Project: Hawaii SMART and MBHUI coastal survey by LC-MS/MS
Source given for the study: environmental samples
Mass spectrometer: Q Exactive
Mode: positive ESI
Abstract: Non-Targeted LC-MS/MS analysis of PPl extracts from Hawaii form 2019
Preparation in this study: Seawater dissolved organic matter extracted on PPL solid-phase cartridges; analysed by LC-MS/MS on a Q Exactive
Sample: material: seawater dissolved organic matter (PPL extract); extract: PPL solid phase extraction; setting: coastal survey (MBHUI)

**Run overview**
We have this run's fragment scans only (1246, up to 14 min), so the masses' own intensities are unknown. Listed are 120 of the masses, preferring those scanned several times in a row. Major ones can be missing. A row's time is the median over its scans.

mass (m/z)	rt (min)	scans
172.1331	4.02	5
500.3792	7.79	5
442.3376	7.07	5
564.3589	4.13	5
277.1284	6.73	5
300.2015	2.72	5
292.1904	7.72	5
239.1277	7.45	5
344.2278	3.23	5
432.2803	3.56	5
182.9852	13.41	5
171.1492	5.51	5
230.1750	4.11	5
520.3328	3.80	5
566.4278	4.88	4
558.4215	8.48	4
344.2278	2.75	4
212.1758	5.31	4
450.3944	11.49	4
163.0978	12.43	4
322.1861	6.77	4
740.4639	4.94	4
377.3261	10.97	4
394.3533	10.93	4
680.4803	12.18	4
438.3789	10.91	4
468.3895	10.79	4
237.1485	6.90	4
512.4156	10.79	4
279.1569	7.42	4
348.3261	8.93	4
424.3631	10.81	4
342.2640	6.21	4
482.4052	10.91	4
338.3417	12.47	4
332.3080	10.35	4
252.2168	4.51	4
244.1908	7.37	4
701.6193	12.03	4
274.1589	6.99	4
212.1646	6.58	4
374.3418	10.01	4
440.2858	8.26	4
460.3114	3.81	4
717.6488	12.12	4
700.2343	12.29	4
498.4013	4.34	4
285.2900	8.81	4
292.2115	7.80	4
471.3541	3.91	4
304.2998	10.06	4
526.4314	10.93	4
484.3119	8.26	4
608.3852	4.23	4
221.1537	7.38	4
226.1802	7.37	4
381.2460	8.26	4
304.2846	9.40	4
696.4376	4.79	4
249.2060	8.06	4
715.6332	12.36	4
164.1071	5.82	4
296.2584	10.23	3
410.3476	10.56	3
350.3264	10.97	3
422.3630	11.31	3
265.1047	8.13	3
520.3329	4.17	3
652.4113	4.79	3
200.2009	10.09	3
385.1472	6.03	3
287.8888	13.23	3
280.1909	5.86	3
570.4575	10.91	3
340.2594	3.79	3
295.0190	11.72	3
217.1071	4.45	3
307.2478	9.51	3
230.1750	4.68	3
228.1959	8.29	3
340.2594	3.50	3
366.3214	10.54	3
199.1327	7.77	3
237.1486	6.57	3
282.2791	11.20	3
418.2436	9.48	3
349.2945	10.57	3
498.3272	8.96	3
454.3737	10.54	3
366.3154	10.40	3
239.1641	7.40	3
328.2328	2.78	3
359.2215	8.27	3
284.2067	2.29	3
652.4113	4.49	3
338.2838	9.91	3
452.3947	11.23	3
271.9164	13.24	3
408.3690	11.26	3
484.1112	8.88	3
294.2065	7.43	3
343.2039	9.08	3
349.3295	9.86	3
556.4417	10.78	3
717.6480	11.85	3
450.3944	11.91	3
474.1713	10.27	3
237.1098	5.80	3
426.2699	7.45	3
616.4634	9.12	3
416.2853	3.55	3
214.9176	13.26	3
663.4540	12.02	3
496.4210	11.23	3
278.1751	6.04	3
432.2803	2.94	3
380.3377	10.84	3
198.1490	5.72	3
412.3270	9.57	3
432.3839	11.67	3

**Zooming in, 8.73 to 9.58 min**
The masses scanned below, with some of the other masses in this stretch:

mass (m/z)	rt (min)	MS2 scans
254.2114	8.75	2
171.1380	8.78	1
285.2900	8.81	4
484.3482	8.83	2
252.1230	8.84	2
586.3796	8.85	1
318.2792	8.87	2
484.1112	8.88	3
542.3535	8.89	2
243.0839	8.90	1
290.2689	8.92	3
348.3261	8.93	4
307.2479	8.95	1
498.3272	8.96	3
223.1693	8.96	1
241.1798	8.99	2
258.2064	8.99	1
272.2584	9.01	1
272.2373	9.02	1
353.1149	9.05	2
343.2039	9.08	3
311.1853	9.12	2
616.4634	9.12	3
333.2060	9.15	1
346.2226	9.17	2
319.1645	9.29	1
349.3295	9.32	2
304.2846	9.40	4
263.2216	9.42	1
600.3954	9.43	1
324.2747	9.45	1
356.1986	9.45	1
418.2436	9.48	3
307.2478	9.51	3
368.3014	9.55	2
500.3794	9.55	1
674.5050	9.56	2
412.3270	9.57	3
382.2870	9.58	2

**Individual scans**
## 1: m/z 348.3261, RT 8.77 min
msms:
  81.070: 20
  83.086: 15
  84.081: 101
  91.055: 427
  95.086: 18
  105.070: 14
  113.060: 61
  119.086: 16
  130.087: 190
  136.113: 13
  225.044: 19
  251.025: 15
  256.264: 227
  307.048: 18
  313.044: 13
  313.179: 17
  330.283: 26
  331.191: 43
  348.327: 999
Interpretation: Likely formula C23H42NO ([M]+, ion C23H42NO+). Estimated probability 0.82.
Annotated peaks:
- 348.327 = C23H42NO+ precursor
- 256.264 = C16H34NO+ loss of C7H8
- 95.086 = C7H11+
- 91.055 = C7H7+
- 84.081 = C5H10N+
- 81.070 = C6H9+
Possible structures for C23H42NO [M]+ (probability):
- CCCCCCCCCCCCC(O)C[N+](C)(C)Cc1ccccc1 (in silico): 11%
- other: 89%

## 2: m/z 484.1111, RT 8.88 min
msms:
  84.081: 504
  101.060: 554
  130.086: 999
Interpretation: By mass alone: 130.086 C6H12NO2+, 101.060 C5H9O2+, 84.081 C5H10N+. Often a marker: 84.081 (lysine or pipecolate immonium); isomers are possible.

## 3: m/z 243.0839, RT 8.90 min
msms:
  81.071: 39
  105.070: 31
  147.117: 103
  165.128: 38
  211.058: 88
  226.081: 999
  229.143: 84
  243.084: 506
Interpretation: Tentative formulas, best first: C15H15OS+ 0.85; C9H16NaO6+ 0.10.

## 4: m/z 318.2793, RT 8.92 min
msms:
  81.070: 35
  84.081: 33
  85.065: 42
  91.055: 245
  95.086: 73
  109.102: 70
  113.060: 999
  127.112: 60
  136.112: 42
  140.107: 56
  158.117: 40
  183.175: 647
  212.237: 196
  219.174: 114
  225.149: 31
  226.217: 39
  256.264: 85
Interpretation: By mass alone: 127.112 C8H15O+, 113.060 C6H9O2+, 109.102 C8H13+, 95.086 C7H11+, 91.055 C7H7+. Often a marker: 91.055 (benzyl or tropylium); isomers are possible.

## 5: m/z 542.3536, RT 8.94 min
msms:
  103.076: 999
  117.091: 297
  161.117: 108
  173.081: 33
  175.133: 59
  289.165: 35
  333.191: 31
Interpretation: Likely formula C25H48O11 ([M+NH4]+, ion C25H52NO11+). Estimated probability 0.95.
Annotated peaks:
- 175.133 = C9H19O3+
- 161.117 = C8H17O3+
- 117.091 = C6H13O2+
- 103.076 = C5H11O2+

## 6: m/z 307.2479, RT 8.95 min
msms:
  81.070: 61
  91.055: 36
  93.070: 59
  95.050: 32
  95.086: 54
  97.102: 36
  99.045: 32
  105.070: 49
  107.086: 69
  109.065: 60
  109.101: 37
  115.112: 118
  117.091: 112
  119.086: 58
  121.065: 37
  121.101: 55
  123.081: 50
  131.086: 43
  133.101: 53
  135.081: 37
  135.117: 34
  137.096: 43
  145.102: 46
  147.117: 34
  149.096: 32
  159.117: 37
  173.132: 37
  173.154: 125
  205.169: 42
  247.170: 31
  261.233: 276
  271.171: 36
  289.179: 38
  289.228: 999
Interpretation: The ion is C16H35O5+. This scan alone may not settle the call.

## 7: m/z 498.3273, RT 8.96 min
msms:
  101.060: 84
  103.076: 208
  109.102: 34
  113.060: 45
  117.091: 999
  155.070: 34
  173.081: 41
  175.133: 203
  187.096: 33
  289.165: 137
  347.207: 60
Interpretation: Likely formula C23H44O10 ([M+NH4]+, ion C23H48NO10+). Estimated probability 0.94.
Annotated peaks:
- 175.133 = C9H19O3+
- 173.081 = C8H13O4+
- 117.091 = C6H13O2+
- 113.060 = C6H9O2+
- 103.076 = C5H11O2+
- 101.060 = C5H9O2+

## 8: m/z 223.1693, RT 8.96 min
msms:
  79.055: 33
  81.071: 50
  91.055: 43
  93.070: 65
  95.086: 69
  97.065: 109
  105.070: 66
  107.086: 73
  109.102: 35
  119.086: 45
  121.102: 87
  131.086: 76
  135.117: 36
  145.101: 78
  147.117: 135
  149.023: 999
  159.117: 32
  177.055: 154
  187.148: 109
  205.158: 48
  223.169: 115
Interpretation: The ion is C14H23O2+. Much of the strong signal is not assigned to this ion.

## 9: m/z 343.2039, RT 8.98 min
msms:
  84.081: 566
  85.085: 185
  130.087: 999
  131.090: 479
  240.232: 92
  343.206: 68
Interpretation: By mass alone: 130.087 C6H12NO2+, 84.081 C5H10N+. Often a marker: 84.081 (lysine or pipecolate immonium); isomers are possible.

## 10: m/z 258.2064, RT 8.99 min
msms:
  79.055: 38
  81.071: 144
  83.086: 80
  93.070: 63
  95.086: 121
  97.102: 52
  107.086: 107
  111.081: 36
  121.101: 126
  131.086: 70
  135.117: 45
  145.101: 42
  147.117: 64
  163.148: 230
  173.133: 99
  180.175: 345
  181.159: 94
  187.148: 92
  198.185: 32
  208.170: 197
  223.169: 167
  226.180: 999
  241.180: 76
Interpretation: The ion is C14H28NO3+. Estimated probability 1.00.
Annotated peaks:
- 241.180 = C14H25O3+ loss of NH3
- 226.180 = C13H24NO2+ loss of CH4O
- 223.169 = C14H23O2+ loss of H2O + NH3
- 208.170 = C13H22NO+
- 187.148 = C14H19+
- 181.159 = C12H21O+ loss of C2H7NO2
- 180.175 = C12H22N+ loss of C2H6O3
- 173.133 = C13H17+
- 163.148 = C12H19+
- 147.117 = C11H15+
- 145.101 = C11H13+
- 135.117 = C10H15+
- 131.086 = C10H11+
- 121.101 = C9H13+
- 107.086 = C8H11+
- 97.102 = C7H13+
- 95.086 = C7H11+
- 93.070 = C7H9+
- 83.086 = C6H11+
- 81.071 = C6H9+

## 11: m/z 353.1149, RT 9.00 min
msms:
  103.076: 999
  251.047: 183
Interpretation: Likely formula C17H21O6P ([M+H]+, ion C17H22O6P+). Estimated probability 0.73.
Annotated peaks:
- 251.047 = C12H12O4P+
- 103.076 = C5H11O2+
Possible structures for C17H21O6P [M+H]+ (probability):
- COCCOCCOP(=O)(Oc1ccccc1)Oc1ccccc1 (in silico): 18%
- other: 82%

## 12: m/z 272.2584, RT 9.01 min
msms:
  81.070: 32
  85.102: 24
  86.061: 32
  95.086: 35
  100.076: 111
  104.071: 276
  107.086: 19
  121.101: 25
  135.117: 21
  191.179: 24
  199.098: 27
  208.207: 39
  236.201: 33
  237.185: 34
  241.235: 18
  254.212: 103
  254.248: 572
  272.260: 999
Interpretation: Likely formula C16H33NO2 ([M+H]+, ion C16H34NO2+). Estimated probability 0.74.
Annotated peaks:
- 272.260 = C16H34NO2+ precursor
- 254.248 = C16H32NO+ loss of H2O
- 208.207 = C14H26N+
- 191.179 = C14H23+
- 121.101 = C9H13+
- 104.071 = C4H10NO2+
- 100.076 = C5H10NO+
- 95.086 = C7H11+
- 86.061 = C4H8NO+
- 85.102 = C6H13+
- 81.070 = C6H9+

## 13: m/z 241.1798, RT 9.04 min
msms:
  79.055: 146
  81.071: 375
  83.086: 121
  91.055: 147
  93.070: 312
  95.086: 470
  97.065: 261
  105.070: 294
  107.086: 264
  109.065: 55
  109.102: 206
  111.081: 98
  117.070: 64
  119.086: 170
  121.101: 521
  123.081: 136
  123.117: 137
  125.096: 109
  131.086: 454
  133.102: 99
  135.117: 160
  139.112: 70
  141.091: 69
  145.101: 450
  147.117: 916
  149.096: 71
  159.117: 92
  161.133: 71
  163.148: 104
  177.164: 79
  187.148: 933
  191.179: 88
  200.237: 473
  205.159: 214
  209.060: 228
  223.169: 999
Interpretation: Tentatively the lipid FA 14:2;O (C14H24O3, [M+H]+). Estimated probability 0.51.
Annotated peaks:
- 223.169 = C14H23O2+ loss of H2O
- 205.159 = C14H21O+ loss of 2 H2O
- 187.148 = C14H19+ loss of 3 H2O
- 177.164 = C13H21+ loss of CH2O2 + H2O
- 163.148 = C12H19+ loss of C2H6O3
- 161.133 = C12H17+
- 159.117 = C12H15+
- 147.117 = C11H15+
- 145.101 = C11H13+
- 141.091 = C8H13O2+
- 139.112 = C9H15O+
- 135.117 = C10H15+
- 131.086 = C10H11+
- 125.096 = C8H13O+
- 123.117 = C9H15+
- 123.081 = C8H11O+
- 121.101 = C9H13+
- 119.086 = C9H11+
- 117.070 = C9H9+
- 111.081 = C7H11O+
- 109.102 = C8H13+
- 109.065 = C7H9O+
- 107.086 = C8H11+
- 105.070 = C8H9+
- 97.065 = C6H9O+
- 95.086 = C7H11+
- 93.070 = C7H9+
- 91.055 = C7H7+
- 83.086 = C6H11+
- 81.071 = C6H9+
- 79.055 = C6H7+

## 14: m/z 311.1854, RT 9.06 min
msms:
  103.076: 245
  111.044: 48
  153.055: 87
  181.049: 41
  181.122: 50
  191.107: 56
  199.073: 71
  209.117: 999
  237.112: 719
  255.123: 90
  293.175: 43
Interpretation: Best ion formula, uncertain: C17H27O5+. Estimated probability 0.83.
Annotated peaks:
- 293.175 = C17H25O4+ loss of H2O
- 255.123 = C13H19O5+ loss of C4H8
- 237.112 = C13H17O4+ loss of C4H10O
- 209.117 = C12H17O3+
- 191.107 = C12H15O2+
- 181.122 = C11H17O2+
- 181.049 = C9H9O4+
- 153.055 = C8H9O3+
- 111.044 = C6H7O2+
- 103.076 = C5H11O2+

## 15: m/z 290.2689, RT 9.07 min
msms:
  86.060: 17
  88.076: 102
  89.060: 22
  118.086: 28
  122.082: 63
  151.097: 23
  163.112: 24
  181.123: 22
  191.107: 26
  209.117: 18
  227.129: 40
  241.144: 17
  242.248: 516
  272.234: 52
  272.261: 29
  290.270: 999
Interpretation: Likely formula C16H35NO3 ([M+H]+, ion C16H36NO3+). Estimated probability 0.76.
Annotated peaks:
- 290.270 = C16H36NO3+ precursor
- 242.248 = C15H32NO+ loss of CH4O2
- 122.082 = C4H12NO3+
- 118.086 = C5H12NO2+
- 88.076 = C4H10NO+
Possible structures for C16H35NO3 [M+H]+ (probability):
- N,N-bis(2-hydroxyethyl)dodecan-1-amine oxide, CCCCCCCCCCCC[N+]([O-])(CCO)CCO: 46%
- other: 54%

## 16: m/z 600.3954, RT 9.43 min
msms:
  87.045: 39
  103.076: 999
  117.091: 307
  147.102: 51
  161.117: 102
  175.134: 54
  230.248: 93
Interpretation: Likely formula C28H54O12 ([M+NH4]+, ion C28H58NO12+). Estimated probability 0.97.
Annotated peaks:
- 230.248 = C14H32NO+
- 175.134 = C9H19O3+
- 161.117 = C8H17O3+
- 147.102 = C7H15O3+
- 117.091 = C6H13O2+
- 103.076 = C5H11O2+

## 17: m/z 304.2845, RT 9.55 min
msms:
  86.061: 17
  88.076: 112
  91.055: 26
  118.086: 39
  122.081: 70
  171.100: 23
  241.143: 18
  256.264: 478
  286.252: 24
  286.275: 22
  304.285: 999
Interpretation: The ion is C17H38NO3+. Estimated probability 1.00.
Annotated peaks:
- 304.285 = C17H38NO3+ precursor
- 286.275 = C17H36NO2+ loss of H2O
- 256.264 = C16H34NO+ loss of CH4O2
- 122.081 = C4H12NO3+
- 118.086 = C5H12NO2+
- 91.055 = C7H7+
- 88.076 = C4H10NO+

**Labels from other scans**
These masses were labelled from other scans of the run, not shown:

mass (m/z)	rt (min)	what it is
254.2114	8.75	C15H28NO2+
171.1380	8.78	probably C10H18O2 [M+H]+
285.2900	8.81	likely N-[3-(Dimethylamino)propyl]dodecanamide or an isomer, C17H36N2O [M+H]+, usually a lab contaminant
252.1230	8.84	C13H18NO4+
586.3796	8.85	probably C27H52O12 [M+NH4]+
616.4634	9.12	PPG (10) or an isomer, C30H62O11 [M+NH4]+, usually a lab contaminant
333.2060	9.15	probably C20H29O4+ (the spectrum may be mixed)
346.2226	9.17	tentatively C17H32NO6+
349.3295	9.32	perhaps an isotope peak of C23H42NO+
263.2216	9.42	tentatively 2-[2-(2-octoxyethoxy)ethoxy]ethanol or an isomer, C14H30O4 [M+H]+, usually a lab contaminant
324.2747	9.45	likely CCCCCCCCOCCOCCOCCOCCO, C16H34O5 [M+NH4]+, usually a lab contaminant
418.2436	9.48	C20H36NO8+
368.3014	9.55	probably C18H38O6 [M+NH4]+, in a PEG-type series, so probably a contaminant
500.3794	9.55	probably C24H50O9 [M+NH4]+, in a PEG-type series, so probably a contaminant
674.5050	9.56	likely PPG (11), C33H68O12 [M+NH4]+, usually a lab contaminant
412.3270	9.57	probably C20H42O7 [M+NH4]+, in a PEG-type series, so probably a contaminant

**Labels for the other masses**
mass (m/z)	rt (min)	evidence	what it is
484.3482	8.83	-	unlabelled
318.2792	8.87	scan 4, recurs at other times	unlabelled (perhaps background, or a peak's tail)
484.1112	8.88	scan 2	unlabelled
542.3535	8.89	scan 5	probably C25H48O11 [M+NH4]+
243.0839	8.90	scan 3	unlabelled
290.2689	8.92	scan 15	probably C16H35NO3 [M+H]+
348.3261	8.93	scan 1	probably C23H42NO [M]+
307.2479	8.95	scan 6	probably C16H35O5+
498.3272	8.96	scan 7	probably C23H44O10 [M+NH4]+
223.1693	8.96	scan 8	probably C14H23O2+ (the spectrum may be mixed)
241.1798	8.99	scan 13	tentatively FA 14:2;O, C14H24O3 [M+H]+
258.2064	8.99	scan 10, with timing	probably [M+NH4]+ of the molecule that gives 241.1798 (tentatively FA 14:2;O)
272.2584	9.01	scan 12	probably C16H33NO2 [M+H]+
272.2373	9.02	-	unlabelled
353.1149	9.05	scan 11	probably C17H21O6P [M+H]+
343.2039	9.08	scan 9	unlabelled
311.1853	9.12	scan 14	tentatively C17H27O5+
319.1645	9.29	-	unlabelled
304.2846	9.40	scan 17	C17H38NO3+
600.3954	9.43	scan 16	probably C28H54O12 [M+NH4]+
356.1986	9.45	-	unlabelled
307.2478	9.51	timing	probably [M+H]+ of the molecule that gives 324.2747 (likely CCCCCCCCOCCOCCOCCOCCO), usually a lab contaminant
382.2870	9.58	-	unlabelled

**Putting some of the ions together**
- At 8.99 min, 2 masses probably come from one molecule, tentatively FA 14:2;O (C14H24O3): 241.1798 [M+H]+ and 258.2064 [M+NH4]+.
- At 9.45 min, 2 masses probably come from one molecule, likely CCCCCCCCOCCOCCOCCOCCO (C16H34O5), usually a lab contaminant: 324.2747 [M+NH4]+ and 307.2478 [M+H]+.